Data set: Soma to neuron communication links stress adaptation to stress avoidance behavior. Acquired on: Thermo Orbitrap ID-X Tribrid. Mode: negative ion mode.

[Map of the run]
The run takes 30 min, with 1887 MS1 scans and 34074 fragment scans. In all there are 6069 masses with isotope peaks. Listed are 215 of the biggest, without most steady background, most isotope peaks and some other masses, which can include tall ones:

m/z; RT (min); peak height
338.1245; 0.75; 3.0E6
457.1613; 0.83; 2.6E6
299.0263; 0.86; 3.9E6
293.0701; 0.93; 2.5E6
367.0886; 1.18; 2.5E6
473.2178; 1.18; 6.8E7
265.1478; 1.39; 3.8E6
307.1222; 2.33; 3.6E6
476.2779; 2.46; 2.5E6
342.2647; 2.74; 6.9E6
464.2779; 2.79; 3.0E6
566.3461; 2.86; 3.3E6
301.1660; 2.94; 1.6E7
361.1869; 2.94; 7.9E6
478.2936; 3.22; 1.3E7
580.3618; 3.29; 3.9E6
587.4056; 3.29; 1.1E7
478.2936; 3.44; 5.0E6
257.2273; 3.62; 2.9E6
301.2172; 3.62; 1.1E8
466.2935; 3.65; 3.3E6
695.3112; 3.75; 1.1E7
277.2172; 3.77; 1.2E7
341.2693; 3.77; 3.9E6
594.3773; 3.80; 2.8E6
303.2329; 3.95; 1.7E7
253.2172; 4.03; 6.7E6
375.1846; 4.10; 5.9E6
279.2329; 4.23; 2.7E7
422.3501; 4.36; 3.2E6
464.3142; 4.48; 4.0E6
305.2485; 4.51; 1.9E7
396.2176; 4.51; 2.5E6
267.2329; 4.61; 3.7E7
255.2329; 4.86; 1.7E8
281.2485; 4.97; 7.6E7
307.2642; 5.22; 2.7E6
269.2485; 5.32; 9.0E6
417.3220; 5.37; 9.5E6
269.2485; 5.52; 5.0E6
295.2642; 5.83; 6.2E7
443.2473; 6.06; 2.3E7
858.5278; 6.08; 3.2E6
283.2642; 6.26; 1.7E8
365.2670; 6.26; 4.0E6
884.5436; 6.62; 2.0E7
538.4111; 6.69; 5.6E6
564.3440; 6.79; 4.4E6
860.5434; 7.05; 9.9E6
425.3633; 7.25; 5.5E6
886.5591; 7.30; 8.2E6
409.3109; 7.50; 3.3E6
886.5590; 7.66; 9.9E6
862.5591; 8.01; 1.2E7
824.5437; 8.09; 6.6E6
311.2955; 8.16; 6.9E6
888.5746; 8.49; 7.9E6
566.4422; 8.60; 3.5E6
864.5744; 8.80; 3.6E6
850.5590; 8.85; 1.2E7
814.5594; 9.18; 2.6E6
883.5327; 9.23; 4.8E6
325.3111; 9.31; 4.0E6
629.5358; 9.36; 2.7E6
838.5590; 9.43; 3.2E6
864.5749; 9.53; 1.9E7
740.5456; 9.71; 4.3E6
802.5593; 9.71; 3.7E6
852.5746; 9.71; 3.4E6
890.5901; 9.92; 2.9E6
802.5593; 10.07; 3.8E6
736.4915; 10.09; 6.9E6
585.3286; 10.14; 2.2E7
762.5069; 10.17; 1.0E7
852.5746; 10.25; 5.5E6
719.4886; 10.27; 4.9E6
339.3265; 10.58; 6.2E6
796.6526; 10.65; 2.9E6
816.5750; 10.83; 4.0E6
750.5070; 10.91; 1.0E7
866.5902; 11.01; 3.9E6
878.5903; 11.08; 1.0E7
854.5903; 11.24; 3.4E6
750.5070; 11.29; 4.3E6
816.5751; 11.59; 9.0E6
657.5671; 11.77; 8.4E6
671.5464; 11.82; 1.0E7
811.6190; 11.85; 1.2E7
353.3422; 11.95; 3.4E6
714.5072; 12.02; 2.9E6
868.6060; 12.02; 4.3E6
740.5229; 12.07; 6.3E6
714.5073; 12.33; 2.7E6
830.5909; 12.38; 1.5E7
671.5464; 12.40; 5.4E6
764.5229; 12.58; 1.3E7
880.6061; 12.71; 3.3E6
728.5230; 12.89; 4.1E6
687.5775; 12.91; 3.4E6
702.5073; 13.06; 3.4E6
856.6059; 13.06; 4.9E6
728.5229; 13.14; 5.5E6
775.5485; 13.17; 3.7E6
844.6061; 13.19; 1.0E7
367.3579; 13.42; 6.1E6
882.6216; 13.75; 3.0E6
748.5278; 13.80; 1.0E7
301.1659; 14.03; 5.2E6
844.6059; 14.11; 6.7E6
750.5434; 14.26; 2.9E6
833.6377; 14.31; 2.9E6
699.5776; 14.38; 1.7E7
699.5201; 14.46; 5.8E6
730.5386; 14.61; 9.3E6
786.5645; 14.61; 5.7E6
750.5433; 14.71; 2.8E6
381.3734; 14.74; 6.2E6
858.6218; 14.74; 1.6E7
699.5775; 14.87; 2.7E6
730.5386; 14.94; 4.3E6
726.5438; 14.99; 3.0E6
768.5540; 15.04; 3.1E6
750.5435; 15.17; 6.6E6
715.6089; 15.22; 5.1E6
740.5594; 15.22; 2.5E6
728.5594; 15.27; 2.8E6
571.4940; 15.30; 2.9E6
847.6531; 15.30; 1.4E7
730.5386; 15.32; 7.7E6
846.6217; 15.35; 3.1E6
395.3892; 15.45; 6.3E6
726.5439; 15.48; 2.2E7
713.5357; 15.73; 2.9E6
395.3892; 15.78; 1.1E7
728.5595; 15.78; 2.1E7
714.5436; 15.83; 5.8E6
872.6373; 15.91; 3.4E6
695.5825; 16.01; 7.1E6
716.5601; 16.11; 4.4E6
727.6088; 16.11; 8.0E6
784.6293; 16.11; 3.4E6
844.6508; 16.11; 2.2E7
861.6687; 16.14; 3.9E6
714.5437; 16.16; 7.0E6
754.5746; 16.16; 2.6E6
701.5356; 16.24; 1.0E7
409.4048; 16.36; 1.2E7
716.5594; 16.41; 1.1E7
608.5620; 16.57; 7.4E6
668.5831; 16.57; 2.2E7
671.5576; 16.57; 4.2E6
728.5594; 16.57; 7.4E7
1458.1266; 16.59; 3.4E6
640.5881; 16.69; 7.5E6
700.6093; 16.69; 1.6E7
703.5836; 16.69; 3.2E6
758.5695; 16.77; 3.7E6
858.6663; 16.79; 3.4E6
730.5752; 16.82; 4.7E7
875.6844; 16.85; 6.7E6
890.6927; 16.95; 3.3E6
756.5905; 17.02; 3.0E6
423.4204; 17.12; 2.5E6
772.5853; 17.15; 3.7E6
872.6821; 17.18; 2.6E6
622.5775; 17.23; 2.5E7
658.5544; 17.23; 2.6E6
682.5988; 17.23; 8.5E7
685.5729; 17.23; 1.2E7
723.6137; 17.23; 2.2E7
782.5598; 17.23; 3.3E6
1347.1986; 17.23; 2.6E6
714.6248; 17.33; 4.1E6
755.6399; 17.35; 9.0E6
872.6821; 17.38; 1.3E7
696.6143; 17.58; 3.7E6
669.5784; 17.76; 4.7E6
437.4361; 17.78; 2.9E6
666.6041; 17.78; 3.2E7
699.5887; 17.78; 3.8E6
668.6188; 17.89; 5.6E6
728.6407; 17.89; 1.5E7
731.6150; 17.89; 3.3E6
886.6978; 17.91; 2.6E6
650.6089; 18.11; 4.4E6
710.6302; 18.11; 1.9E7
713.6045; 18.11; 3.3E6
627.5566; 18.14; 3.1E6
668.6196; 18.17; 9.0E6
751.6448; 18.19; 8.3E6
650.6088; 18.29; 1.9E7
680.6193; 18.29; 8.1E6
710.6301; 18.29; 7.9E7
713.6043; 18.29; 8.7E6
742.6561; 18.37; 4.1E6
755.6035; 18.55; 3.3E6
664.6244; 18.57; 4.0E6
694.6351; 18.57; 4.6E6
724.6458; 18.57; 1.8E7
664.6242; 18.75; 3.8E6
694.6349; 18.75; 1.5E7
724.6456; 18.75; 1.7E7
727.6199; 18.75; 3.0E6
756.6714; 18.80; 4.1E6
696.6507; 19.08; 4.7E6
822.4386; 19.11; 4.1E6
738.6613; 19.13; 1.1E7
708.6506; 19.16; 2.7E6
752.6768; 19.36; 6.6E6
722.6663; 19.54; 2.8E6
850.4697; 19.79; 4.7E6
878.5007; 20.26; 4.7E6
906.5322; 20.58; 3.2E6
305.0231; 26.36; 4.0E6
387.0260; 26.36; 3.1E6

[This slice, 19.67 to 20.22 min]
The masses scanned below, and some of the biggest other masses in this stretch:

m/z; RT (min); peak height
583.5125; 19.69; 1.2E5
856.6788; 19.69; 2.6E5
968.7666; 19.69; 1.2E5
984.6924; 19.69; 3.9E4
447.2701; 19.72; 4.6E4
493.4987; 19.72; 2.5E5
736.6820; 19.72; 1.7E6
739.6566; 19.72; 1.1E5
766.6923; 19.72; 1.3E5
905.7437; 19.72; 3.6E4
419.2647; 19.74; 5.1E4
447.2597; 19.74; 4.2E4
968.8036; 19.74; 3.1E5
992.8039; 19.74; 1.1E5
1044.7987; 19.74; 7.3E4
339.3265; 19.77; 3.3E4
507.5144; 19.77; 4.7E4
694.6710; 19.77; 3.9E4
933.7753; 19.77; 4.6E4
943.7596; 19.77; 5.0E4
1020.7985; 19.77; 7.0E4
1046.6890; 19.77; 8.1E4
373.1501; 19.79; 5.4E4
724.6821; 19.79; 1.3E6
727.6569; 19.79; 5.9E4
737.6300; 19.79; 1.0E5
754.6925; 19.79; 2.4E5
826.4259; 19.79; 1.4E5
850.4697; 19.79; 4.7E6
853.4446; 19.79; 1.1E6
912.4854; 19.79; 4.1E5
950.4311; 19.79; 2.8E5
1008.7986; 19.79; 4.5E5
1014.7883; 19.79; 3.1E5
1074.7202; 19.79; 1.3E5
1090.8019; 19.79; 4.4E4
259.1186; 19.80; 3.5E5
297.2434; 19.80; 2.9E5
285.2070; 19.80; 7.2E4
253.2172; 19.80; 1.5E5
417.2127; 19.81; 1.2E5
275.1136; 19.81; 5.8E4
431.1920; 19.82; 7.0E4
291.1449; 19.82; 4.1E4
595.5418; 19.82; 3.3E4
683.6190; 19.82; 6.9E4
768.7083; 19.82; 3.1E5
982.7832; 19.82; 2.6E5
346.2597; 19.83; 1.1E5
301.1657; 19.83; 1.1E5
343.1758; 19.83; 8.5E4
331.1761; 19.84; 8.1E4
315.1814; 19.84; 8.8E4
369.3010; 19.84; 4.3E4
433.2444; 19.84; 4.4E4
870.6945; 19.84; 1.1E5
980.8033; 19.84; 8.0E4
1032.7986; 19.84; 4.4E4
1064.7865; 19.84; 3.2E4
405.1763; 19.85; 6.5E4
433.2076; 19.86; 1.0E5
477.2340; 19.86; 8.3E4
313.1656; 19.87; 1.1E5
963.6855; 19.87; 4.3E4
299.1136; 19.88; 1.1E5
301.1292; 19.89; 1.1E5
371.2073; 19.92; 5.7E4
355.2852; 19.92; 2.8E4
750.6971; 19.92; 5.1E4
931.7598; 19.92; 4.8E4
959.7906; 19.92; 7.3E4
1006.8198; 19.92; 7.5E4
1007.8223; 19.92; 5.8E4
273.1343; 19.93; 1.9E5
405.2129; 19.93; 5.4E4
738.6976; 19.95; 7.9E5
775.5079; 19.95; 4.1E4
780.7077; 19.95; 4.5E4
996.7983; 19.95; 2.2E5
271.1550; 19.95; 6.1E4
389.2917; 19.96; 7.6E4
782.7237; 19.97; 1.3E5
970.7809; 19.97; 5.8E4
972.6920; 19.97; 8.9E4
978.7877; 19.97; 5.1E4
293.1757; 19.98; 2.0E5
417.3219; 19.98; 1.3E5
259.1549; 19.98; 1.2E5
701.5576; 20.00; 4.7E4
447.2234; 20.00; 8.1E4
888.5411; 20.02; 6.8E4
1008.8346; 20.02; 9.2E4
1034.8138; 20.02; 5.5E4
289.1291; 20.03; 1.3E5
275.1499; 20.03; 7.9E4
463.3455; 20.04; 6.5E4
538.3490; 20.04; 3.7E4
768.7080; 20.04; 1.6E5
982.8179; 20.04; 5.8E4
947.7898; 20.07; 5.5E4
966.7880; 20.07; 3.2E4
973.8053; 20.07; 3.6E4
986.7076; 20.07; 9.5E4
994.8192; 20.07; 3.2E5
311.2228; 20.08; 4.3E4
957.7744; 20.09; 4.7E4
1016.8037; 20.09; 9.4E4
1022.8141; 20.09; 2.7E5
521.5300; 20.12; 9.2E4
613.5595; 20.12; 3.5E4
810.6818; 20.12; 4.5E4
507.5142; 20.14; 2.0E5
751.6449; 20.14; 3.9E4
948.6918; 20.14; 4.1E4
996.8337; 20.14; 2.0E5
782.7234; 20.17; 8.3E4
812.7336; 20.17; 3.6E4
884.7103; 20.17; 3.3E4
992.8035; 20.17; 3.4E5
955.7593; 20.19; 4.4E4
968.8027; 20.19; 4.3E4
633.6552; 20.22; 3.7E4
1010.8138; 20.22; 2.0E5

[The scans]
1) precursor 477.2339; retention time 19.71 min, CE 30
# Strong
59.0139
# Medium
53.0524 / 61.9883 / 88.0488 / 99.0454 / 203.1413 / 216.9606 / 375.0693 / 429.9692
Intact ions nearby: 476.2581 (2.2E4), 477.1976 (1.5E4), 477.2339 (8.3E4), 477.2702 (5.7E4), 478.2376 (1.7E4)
Best ion formula, uncertain: C22H37O11-. This scan alone may not settle the call. Much of the strong signal is not assigned to this ion. The spectrum may be mixed.

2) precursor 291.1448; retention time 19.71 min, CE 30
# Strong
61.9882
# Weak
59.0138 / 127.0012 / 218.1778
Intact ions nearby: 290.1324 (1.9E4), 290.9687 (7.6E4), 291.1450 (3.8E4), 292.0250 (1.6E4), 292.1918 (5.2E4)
Ion formula C13H23O7-; adduct and structure open. This ion alone may not settle the call. Much of the strong signal is not assigned to this ion. The spectrum may be mixed.

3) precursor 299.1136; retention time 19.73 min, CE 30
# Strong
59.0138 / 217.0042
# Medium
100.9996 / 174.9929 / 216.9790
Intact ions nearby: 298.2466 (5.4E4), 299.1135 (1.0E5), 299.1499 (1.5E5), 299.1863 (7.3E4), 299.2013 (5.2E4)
Best ion formula, uncertain: C14H19O7-. This scan alone may not settle the call. The spectrum may be mixed.

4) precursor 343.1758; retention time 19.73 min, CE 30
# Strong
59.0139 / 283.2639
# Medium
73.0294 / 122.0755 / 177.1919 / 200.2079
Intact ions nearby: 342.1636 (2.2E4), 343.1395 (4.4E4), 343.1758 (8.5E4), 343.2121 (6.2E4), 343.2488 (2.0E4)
Best ion formula, uncertain: C17H27O7-. The spectrum may be mixed.

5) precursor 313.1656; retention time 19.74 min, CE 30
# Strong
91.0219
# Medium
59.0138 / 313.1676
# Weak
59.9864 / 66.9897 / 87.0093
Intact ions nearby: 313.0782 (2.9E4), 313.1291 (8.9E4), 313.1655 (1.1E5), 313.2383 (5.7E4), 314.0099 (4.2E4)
Ion formula C16H25O6-; adduct and structure open. This ion alone may not settle the call. Much of the strong signal is not assigned to this ion. The spectrum may be mixed.

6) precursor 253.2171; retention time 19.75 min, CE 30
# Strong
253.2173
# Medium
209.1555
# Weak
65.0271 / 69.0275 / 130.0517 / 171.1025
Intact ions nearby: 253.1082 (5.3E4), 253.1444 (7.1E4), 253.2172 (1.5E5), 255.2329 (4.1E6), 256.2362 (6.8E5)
Best ion formula, uncertain: C16H29O2-.

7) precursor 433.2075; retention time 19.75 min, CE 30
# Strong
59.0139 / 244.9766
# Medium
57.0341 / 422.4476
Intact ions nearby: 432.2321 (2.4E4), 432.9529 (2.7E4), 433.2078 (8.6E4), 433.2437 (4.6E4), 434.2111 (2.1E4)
Best ion formula, uncertain: C20H33O10-. The spectrum may be mixed.
Peak assignments: 57.0341 C3H5O-; 59.0139 C2H3O2-

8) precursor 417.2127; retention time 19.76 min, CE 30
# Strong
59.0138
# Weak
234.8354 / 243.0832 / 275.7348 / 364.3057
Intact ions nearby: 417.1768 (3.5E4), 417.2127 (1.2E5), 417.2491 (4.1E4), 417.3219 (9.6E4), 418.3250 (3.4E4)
Best ion formula, uncertain: C20H33O9-. The spectrum may be mixed.
Peak assignments: 59.0138 C2H3O2-

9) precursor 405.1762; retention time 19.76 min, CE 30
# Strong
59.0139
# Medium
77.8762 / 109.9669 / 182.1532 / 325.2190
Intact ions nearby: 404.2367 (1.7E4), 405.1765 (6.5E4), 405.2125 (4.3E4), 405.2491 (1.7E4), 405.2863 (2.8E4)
Best ion formula, uncertain: C18H29O10-. This scan alone may not settle the call. The spectrum may be mixed.

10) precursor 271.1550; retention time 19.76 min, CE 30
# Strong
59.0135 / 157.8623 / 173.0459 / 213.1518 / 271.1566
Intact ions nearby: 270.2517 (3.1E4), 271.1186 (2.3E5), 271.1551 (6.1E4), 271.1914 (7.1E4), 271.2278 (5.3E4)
Ion formula C14H23O5-; adduct and structure open. This scan alone may not settle the call. The spectrum may be mixed.
Peak assignments: 59.0135 C2H3O2-; 173.0459 C7H9O5- (loss of C7H14); 271.1566 C14H23O5- precursor

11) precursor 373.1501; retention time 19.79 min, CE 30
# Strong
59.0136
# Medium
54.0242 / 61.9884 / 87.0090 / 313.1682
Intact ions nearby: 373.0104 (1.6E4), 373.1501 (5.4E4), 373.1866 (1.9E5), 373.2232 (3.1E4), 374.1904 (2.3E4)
Best ion formula, uncertain: C17H25O9-. The spectrum may be mixed.
Peak assignments: 59.0136 C2H3O2-; 87.0090 C3H3O3-

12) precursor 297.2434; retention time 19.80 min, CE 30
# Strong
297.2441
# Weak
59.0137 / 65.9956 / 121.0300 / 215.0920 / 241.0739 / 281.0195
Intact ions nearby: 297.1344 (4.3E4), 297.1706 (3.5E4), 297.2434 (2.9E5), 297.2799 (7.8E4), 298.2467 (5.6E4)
Best ion formula, uncertain: C18H33O3-.

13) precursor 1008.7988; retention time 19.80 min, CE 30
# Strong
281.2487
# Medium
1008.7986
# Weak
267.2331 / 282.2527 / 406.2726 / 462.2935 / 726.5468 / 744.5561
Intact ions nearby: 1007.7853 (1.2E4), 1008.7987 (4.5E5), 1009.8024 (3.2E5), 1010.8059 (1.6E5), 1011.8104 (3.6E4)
C59H111NO9P-; most likely C59H112NO9P as [M-H]-. No structure assigned.
Candidates for C59H112NO9P [M-H]-, with the chance of each: 0.20 CCCCCCCCC=CCCCCCCCC(=O)OCC(COP(=O)(O)OCCNC(=O)CCCCCCCCCCCCCCCCC)OC(=O)CCCCCCCC=CCCCCCCCC; 0.80 other
Peak assignments: 281.2487 C18H33O2-; 1008.7986 C59H111NO9P- precursor

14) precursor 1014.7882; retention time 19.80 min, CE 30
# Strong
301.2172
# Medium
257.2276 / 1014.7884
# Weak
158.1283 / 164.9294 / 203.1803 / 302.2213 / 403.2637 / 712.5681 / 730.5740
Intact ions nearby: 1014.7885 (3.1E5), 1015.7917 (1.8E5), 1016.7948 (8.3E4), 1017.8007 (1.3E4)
C59H110NNaO8P-; most likely C59H112NO8P as [M+Na-2H]-. No structure assigned. This ion alone may not settle the call.
Peak assignments: 257.2276 C19H29-; 301.2172 C20H29O2-; 1014.7884 C59H110NNaO8P- precursor

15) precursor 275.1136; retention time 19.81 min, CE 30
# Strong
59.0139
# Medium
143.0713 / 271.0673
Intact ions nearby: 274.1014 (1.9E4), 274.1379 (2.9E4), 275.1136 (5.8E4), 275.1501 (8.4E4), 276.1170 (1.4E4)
Best ion formula, uncertain: C12H19O7-. The spectrum may be mixed.
Peak assignments: 59.0139 C2H3O2-; 143.0713 C7H11O3-

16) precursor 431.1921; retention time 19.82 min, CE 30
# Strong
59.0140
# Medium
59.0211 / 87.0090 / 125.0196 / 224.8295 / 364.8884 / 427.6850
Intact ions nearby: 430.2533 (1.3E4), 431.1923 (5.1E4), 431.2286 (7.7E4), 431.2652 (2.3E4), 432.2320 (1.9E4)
Best ion formula, uncertain: C20H31O10-. This scan alone may not settle the call. The spectrum may be mixed.
Peak assignments: 59.0140 C2H3O2-; 87.0090 C3H3O3-

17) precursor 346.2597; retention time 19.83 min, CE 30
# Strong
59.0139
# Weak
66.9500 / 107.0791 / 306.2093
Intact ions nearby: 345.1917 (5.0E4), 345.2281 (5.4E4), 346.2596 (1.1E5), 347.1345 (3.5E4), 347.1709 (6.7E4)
Ion formula C18H36NO5-; adduct and structure open.
Peak assignments: 59.0139 C2H3O2-

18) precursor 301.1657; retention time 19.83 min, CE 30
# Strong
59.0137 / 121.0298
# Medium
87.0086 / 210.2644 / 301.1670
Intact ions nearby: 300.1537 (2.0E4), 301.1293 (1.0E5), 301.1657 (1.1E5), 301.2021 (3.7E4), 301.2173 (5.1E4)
Ion formula C15H25O6-; adduct and structure open.
Peak assignments: 59.0137 C2H3O2-; 87.0086 C3H3O3-; 121.0298 C7H5O2-; 301.1670 C15H25O6- precursor

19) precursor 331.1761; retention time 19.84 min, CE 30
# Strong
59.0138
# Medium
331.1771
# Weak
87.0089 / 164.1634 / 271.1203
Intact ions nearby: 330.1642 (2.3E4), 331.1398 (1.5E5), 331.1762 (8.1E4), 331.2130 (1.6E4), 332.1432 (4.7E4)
Ion formula C16H27O7-; adduct and structure open.
Peak assignments: 59.0138 C2H3O2-; 87.0089 C3H3O3-; 331.1771 C16H27O7- precursor

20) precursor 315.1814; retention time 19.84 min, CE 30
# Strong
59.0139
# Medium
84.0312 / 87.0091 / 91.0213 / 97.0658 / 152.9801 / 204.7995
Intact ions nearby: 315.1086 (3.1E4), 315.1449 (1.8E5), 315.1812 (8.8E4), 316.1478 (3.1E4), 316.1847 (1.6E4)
Ion formula C16H27O6-; adduct and structure open.
Peak assignments: 59.0139 C2H3O2-; 87.0091 C3H3O3-; 97.0658 C6H9O-

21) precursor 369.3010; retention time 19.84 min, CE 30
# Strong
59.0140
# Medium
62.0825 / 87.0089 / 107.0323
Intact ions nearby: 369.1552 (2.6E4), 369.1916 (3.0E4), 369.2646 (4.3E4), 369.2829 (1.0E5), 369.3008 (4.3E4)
Best ion formula, uncertain: C22H41O4-. The spectrum may be mixed.
Peak assignments: 59.0140 C2H3O2-; 87.0089 C3H3O3-

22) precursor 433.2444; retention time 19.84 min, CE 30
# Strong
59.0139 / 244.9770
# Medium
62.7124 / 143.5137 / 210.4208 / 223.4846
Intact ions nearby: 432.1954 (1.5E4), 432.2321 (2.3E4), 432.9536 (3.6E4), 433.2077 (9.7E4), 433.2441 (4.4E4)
Best ion formula, uncertain: C21H37O9-. This ion alone may not settle the call. Much of the strong signal is not assigned to this ion. The spectrum may be mixed.

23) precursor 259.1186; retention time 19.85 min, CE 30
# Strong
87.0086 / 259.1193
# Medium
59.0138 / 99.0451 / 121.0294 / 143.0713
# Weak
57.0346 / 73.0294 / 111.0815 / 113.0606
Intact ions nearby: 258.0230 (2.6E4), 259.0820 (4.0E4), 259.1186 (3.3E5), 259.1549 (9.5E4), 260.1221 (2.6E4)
Ion formula C12H19O6-; adduct and structure open.
Peak assignments: 57.0346 C3H5O-; 59.0138 C2H3O2-; 73.0294 C3H5O2-; 87.0086 C3H3O3-; 99.0451 C5H7O2-; 111.0815 C7H11O-; 113.0606 C6H9O2-; 121.0294 C7H5O2-; 143.0713 C7H11O3-; 259.1193 C12H19O6- precursor

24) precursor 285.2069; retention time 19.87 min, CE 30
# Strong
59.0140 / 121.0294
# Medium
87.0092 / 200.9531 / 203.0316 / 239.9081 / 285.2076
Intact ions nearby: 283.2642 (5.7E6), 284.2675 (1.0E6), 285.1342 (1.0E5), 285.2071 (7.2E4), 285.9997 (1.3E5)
Ion formula C16H29O4-; adduct and structure open.
Peak assignments: 59.0140 C2H3O2-; 87.0092 C3H3O3-; 121.0294 C7H5O2-; 285.2076 C16H29O4- precursor

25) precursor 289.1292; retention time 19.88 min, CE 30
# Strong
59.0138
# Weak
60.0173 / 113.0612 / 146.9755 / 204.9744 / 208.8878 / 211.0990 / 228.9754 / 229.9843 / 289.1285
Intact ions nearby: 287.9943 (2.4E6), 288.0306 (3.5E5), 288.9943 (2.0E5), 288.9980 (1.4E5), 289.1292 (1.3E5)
Ion formula C13H21O7-; adduct and structure open. This ion alone may not settle the call.
Peak assignments: 59.0138 C2H3O2-; 113.0612 C6H9O2-; 289.1285 C13H21O7- precursor

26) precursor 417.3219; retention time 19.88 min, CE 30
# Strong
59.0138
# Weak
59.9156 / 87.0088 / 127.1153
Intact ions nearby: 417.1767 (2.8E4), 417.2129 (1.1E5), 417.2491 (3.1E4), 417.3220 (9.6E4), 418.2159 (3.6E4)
Ion formula C23H45O6-; adduct and structure open.
Peak assignments: 59.0138 C2H3O2-; 87.0088 C3H3O3-

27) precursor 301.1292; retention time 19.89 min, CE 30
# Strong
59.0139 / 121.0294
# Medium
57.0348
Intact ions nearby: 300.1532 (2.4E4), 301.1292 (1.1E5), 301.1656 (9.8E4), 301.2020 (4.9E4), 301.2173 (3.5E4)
Ion formula C14H21O7-; adduct and structure open.
Peak assignments: 57.0348 C3H5O-; 59.0139 C2H3O2-; 121.0294 C7H5O2-

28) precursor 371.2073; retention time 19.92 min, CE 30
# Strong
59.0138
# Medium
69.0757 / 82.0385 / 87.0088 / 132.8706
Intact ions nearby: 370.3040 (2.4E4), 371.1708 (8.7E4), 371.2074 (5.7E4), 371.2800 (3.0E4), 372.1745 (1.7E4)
Ion formula C19H31O7-; adduct and structure open.
Peak assignments: 59.0138 C2H3O2-; 87.0088 C3H3O3-

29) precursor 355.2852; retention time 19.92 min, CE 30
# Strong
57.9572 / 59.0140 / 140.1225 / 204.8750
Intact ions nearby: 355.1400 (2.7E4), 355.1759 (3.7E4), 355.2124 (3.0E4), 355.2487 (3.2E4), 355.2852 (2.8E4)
Best ion formula, uncertain: C21H39O4-. Much of the strong signal is not assigned to this ion. The spectrum may be mixed.

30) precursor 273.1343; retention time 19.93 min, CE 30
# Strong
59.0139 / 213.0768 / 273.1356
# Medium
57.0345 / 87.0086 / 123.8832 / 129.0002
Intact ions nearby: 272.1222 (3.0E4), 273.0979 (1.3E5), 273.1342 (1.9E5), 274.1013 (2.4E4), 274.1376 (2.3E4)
Ion formula C13H21O6-; adduct and structure open.
Peak assignments: 57.0345 C3H5O-; 59.0139 C2H3O2-; 87.0086 C3H3O3-; 213.0768 C10H13O5- (loss of C3H8O); 273.1356 C13H21O6- precursor

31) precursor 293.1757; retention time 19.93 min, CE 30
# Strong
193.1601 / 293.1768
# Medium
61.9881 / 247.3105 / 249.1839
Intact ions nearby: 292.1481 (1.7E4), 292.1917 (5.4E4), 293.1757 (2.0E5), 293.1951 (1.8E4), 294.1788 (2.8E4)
Ion formula C17H25O4-; adduct and structure open.
Peak assignments: 193.1601 C13H21O-; 293.1768 C17H25O4- precursor

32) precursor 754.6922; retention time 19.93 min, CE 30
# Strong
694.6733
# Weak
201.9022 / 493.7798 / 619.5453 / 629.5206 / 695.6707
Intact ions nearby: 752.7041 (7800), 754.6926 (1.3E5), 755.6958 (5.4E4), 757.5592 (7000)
C46H92NO6-; most likely C44H89NO4 as [M+CH3COO]-. No structure assigned. Class: Sphingolipids.
Peak assignments: 694.6733 C44H88NO4- (loss of C2H4O2)

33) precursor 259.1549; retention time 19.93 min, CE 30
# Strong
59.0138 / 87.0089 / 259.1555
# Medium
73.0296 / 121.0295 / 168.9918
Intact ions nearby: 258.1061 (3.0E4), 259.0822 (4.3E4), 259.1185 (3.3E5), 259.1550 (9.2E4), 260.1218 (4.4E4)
Ion formula C13H23O5-; adduct and structure open.
Peak assignments: 59.0138 C2H3O2-; 73.0296 C3H5O2-; 87.0089 C3H3O3-; 121.0295 C7H5O2-; 259.1555 C13H23O5- precursor

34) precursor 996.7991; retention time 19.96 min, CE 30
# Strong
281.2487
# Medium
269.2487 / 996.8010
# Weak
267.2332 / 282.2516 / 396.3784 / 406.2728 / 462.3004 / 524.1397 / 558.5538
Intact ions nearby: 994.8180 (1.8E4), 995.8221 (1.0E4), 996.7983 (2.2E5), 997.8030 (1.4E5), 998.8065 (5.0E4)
C58H111NO9P-; most likely C58H112NO9P as [M-H]-. No structure assigned. Class: Glycerophospholipids.
Candidates for C58H112NO9P [M-H]-, with the chance of each: 0.22 CCCCCCC=CCCCCCCCCCC(=O)OCC(COP(=O)(O)OCCNC(=O)CCCCCCCCCCCCCCCCC)OC(=O)CCCCCCCCCCCCCCCC; 0.17 CCCCCCCCC=CCCCCCCCC(=O)OC(COC(=O)CCCCCCCCCCCCCCCC)COP(=O)(O)OCCNC(=O)CCCCCCCCCCCCCCCCC; 0.61 other
Peak assignments: 269.2487 C17H33O2-; 281.2487 C18H33O2-; 996.8010 C58H111NO9P- precursor

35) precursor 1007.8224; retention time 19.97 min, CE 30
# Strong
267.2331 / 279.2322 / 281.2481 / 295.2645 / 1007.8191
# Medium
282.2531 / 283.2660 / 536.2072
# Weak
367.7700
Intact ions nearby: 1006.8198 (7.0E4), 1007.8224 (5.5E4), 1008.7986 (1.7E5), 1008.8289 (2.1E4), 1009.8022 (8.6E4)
Best ion formula, uncertain: C60H113NO8P-. Class: Glycerophospholipids. The selected precursor is its M+1 isotope peak.

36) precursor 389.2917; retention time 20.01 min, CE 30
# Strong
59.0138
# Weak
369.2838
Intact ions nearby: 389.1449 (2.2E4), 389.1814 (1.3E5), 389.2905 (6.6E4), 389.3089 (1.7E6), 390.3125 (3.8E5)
Ion formula C21H41O6-; adduct and structure open. This scan alone may not settle the call. The spectrum may be mixed.
Peak assignments: 59.0138 C2H3O2-

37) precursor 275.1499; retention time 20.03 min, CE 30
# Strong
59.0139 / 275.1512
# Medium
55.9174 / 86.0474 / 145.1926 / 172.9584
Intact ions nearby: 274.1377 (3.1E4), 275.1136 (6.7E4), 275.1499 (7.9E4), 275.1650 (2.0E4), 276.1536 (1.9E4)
Ion formula C13H23O6-; adduct and structure open. This scan alone may not settle the call. The spectrum may be mixed.

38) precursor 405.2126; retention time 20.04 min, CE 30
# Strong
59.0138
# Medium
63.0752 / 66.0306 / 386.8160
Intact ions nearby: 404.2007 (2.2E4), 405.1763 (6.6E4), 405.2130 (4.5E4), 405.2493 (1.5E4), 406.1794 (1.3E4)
Best ion formula, uncertain: C19H33O9-. The spectrum may be mixed.

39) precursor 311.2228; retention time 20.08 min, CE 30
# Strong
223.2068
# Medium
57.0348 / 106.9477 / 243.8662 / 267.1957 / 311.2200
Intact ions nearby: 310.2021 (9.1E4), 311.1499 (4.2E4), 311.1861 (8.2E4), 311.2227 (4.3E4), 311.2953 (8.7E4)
Best ion formula, uncertain: C18H31O4-. The spectrum may be mixed.
Peak assignments: 57.0348 C3H5O-; 223.2068 C15H27O- (loss of C3H4O3); 267.1957 C16H27O3- (loss of C2H4O); 311.2200 C18H31O4- precursor

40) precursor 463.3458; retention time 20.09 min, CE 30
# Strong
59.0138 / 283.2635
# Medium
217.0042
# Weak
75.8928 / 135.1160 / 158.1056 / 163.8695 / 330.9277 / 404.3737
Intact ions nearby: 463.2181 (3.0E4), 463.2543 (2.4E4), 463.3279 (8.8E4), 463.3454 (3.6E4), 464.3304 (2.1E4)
Formula candidates: C25H51O5S-, score 0.24. The spectrum may be mixed.

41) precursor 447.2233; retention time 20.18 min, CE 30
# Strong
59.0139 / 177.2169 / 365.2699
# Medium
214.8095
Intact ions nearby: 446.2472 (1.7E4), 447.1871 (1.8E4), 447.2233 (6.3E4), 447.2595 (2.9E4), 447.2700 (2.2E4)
Best ion formula, uncertain: C21H35O10-. This scan alone may not settle the call. Much of the strong signal is not assigned to this ion. The spectrum may be mixed.

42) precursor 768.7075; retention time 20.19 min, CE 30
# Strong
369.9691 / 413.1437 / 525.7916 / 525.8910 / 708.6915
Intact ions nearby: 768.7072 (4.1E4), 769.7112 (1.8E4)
Best ion formula, uncertain: C47H94NO6-. Much of the strong signal is not assigned to this ion.

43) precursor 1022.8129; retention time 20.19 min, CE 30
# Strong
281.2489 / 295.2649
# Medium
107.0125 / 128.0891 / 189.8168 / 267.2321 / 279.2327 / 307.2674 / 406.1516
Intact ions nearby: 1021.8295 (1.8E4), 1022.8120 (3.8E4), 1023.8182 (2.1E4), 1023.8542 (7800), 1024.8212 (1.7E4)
C60H113NO9P-; most likely C60H114NO9P as [M-H]-. No structure assigned. Class: Glycerophospholipids.
Candidates for C60H114NO9P [M-H]-, with the chance of each: 0.06 CCCCCC=CCC=CCCCCCCCCCC(=O)OCC(COP(=O)(O)OCCNC(=O)CCCCCCCCCCCCCCCCC)OC(=O)CCCCCCCCCCCCCCCC; 0.05 CCCCCC=CCC=CCCCCCCCCCC(=O)OC(COC(=O)CCCCCCCCCCCCCCCC)COP(=O)(O)OCCNC(=O)CCCCCCCCCCCCCCCCC; 0.89 other
Peak assignments: 267.2321 C17H31O2-; 279.2327 C18H31O2-; 281.2489 C18H33O2-; 295.2649 C19H35O2-

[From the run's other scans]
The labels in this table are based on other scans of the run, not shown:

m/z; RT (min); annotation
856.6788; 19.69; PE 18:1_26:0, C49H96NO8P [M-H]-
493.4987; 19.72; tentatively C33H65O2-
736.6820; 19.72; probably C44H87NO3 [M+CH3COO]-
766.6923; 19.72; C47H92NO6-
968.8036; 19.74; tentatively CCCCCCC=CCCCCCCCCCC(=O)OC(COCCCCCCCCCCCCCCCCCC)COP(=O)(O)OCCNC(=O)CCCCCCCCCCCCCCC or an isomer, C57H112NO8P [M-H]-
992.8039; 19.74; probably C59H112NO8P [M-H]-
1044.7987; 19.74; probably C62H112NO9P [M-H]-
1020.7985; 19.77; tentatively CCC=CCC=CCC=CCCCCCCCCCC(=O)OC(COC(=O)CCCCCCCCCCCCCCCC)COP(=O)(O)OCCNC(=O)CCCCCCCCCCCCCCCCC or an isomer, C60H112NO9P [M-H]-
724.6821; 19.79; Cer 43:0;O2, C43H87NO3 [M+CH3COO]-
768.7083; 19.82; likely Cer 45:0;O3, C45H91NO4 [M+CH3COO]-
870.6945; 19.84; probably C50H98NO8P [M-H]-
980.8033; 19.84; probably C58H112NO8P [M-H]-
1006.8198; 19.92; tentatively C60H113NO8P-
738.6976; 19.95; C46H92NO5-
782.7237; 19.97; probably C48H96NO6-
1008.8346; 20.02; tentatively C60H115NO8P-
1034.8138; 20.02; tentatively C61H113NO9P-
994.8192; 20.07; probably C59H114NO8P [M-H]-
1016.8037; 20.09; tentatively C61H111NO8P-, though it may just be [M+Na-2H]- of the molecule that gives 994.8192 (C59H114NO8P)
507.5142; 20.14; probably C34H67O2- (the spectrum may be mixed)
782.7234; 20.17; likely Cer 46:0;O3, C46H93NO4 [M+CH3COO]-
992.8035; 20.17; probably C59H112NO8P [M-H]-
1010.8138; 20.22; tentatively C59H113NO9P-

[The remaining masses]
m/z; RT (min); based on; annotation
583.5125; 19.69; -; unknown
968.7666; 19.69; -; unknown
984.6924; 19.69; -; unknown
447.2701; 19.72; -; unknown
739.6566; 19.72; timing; probably [M+NO3]- of the molecule that gives 736.6820 (C44H87NO3)
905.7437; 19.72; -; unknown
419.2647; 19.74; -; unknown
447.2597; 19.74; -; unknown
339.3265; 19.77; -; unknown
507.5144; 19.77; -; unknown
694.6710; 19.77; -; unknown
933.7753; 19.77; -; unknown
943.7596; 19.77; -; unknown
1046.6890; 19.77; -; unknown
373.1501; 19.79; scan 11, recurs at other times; tentatively C17H25O9- (the spectrum may be mixed) (perhaps background, or a peak's tail)
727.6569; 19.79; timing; probably [M+NO3]- of the molecule that gives 724.6821 (Cer 43:0;O2)
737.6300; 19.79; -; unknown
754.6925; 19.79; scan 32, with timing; probably [M+HCOO]- of the molecule that gives 768.7083 (likely Cer 45:0;O3)
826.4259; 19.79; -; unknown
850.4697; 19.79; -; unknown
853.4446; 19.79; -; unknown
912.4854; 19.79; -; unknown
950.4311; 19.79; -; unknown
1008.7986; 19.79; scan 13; probably C59H112NO9P [M-H]-
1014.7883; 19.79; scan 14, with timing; probably [M+Na-2H]- of the molecule that gives 992.8039 (C59H112NO8P)
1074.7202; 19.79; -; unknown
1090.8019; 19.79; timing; probably [M-H+CH3COONa]- of the molecule that gives 1008.7986 (C59H112NO9P)
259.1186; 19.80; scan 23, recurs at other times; C12H19O6- (perhaps background, or a peak's tail)
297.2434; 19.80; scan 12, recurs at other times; tentatively C18H33O3- (perhaps background, or a peak's tail)
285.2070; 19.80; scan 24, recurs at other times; C16H29O4- (perhaps background, or a peak's tail)
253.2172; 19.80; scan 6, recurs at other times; tentatively C16H29O2- (perhaps background, or a peak's tail)
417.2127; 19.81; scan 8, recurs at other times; tentatively C20H33O9- (the spectrum may be mixed) (perhaps background, or a peak's tail)
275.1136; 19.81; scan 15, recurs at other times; tentatively C12H19O7- (the spectrum may be mixed) (perhaps background, or a peak's tail)
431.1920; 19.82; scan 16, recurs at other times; tentatively C20H31O10- (the spectrum may be mixed) (perhaps background, or a peak's tail)
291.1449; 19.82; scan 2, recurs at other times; probably C13H23O7- (the spectrum may be mixed) (perhaps background, or a peak's tail)
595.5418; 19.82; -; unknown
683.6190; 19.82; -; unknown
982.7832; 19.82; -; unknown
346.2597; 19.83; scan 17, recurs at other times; C18H36NO5- (perhaps background, or a peak's tail)
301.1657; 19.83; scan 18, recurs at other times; C15H25O6- (perhaps background, or a peak's tail)
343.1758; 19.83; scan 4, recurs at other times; tentatively C17H27O7- (the spectrum may be mixed) (perhaps background, or a peak's tail)
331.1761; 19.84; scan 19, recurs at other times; C16H27O7- (perhaps background, or a peak's tail)
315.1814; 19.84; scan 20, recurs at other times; C16H27O6- (perhaps background, or a peak's tail)
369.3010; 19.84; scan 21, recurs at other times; tentatively C22H41O4- (the spectrum may be mixed) (perhaps background, or a peak's tail)
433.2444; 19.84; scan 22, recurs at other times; tentatively C21H37O9- (the spectrum may be mixed) (perhaps background, or a peak's tail)
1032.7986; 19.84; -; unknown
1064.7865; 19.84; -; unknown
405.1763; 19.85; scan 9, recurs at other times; tentatively C18H29O10- (the spectrum may be mixed) (perhaps background, or a peak's tail)
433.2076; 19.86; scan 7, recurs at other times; tentatively C20H33O10- (the spectrum may be mixed) (perhaps background, or a peak's tail)
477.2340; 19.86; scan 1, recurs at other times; tentatively C22H37O11- (the spectrum may be mixed) (perhaps background, or a peak's tail)
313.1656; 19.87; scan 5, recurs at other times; probably C16H25O6- (the spectrum may be mixed) (perhaps background, or a peak's tail)
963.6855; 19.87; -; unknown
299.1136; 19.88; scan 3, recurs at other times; tentatively C14H19O7- (the spectrum may be mixed) (perhaps background, or a peak's tail)
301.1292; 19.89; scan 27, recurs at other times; C14H21O7- (perhaps background, or a peak's tail)
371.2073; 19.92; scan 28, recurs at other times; C19H31O7- (perhaps background, or a peak's tail)
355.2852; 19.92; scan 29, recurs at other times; tentatively C21H39O4- (the spectrum may be mixed) (perhaps background, or a peak's tail)
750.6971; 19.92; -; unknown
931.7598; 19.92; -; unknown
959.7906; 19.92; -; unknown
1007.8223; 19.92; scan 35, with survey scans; probably an isotope peak of 1006.8198
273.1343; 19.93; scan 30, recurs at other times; C13H21O6- (perhaps background, or a peak's tail)
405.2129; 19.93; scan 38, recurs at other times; tentatively C19H33O9- (the spectrum may be mixed) (perhaps background, or a peak's tail)
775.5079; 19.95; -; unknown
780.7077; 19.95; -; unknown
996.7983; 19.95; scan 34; probably C58H112NO9P [M-H]-
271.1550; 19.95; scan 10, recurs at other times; probably C14H23O5- (the spectrum may be mixed) (perhaps background, or a peak's tail)
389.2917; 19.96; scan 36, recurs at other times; probably C21H41O6- (the spectrum may be mixed) (perhaps background, or a peak's tail)
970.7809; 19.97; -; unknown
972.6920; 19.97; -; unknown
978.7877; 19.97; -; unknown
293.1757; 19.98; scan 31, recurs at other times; C17H25O4- (perhaps background, or a peak's tail)
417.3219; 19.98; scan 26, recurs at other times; C23H45O6- (perhaps background, or a peak's tail)
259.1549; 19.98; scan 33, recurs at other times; C13H23O5- (perhaps background, or a peak's tail)
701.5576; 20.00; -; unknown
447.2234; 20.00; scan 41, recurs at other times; tentatively C21H35O10- (the spectrum may be mixed) (perhaps background, or a peak's tail)
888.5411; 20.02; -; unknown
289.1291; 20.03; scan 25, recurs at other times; probably C13H21O7- (perhaps background, or a peak's tail)
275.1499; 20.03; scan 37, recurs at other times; probably C13H23O6- (the spectrum may be mixed) (perhaps background, or a peak's tail)
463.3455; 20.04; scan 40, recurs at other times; unknown (perhaps background, or a peak's tail)
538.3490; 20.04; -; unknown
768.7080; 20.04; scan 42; tentatively C47H94NO6- (the spectrum may be mixed)
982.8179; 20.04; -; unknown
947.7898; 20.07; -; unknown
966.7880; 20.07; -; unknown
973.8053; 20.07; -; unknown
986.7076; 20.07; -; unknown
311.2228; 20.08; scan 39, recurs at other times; tentatively C18H31O4- (the spectrum may be mixed) (perhaps background, or a peak's tail)
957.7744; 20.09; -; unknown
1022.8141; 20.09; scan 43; probably C60H114NO9P [M-H]-
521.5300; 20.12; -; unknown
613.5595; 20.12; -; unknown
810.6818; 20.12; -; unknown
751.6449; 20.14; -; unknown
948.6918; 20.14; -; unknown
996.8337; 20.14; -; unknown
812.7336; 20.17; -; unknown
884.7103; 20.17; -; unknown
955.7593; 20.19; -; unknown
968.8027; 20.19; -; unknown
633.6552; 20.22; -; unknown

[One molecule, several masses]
- At 19.72 min, 2 masses probably come from one molecule, C44H87NO3: 736.6820 [M+CH3COO]- and 739.6566 [M+NO3]-.
- At 19.74 min, 2 masses probably come from one molecule, C59H112NO8P: 992.8039 [M-H]- and 1014.7883 [M+Na-2H]-.
- At 19.79 min, 2 masses probably come from one molecule, Cer 43:0;O2 (C43H87NO3): 724.6821 [M+CH3COO]- and 727.6569 [M+NO3]-.
- At 19.79 min, 2 masses probably come from one molecule, C59H112NO9P: 1008.7986 [M-H]- and 1090.8019 [M-H+CH3COONa]-.
- At 19.82 min, 2 masses probably come from one molecule, likely Cer 45:0;O3 (C45H91NO4): 768.7083 [M+CH3COO]- and 754.6925 [M+HCOO]-.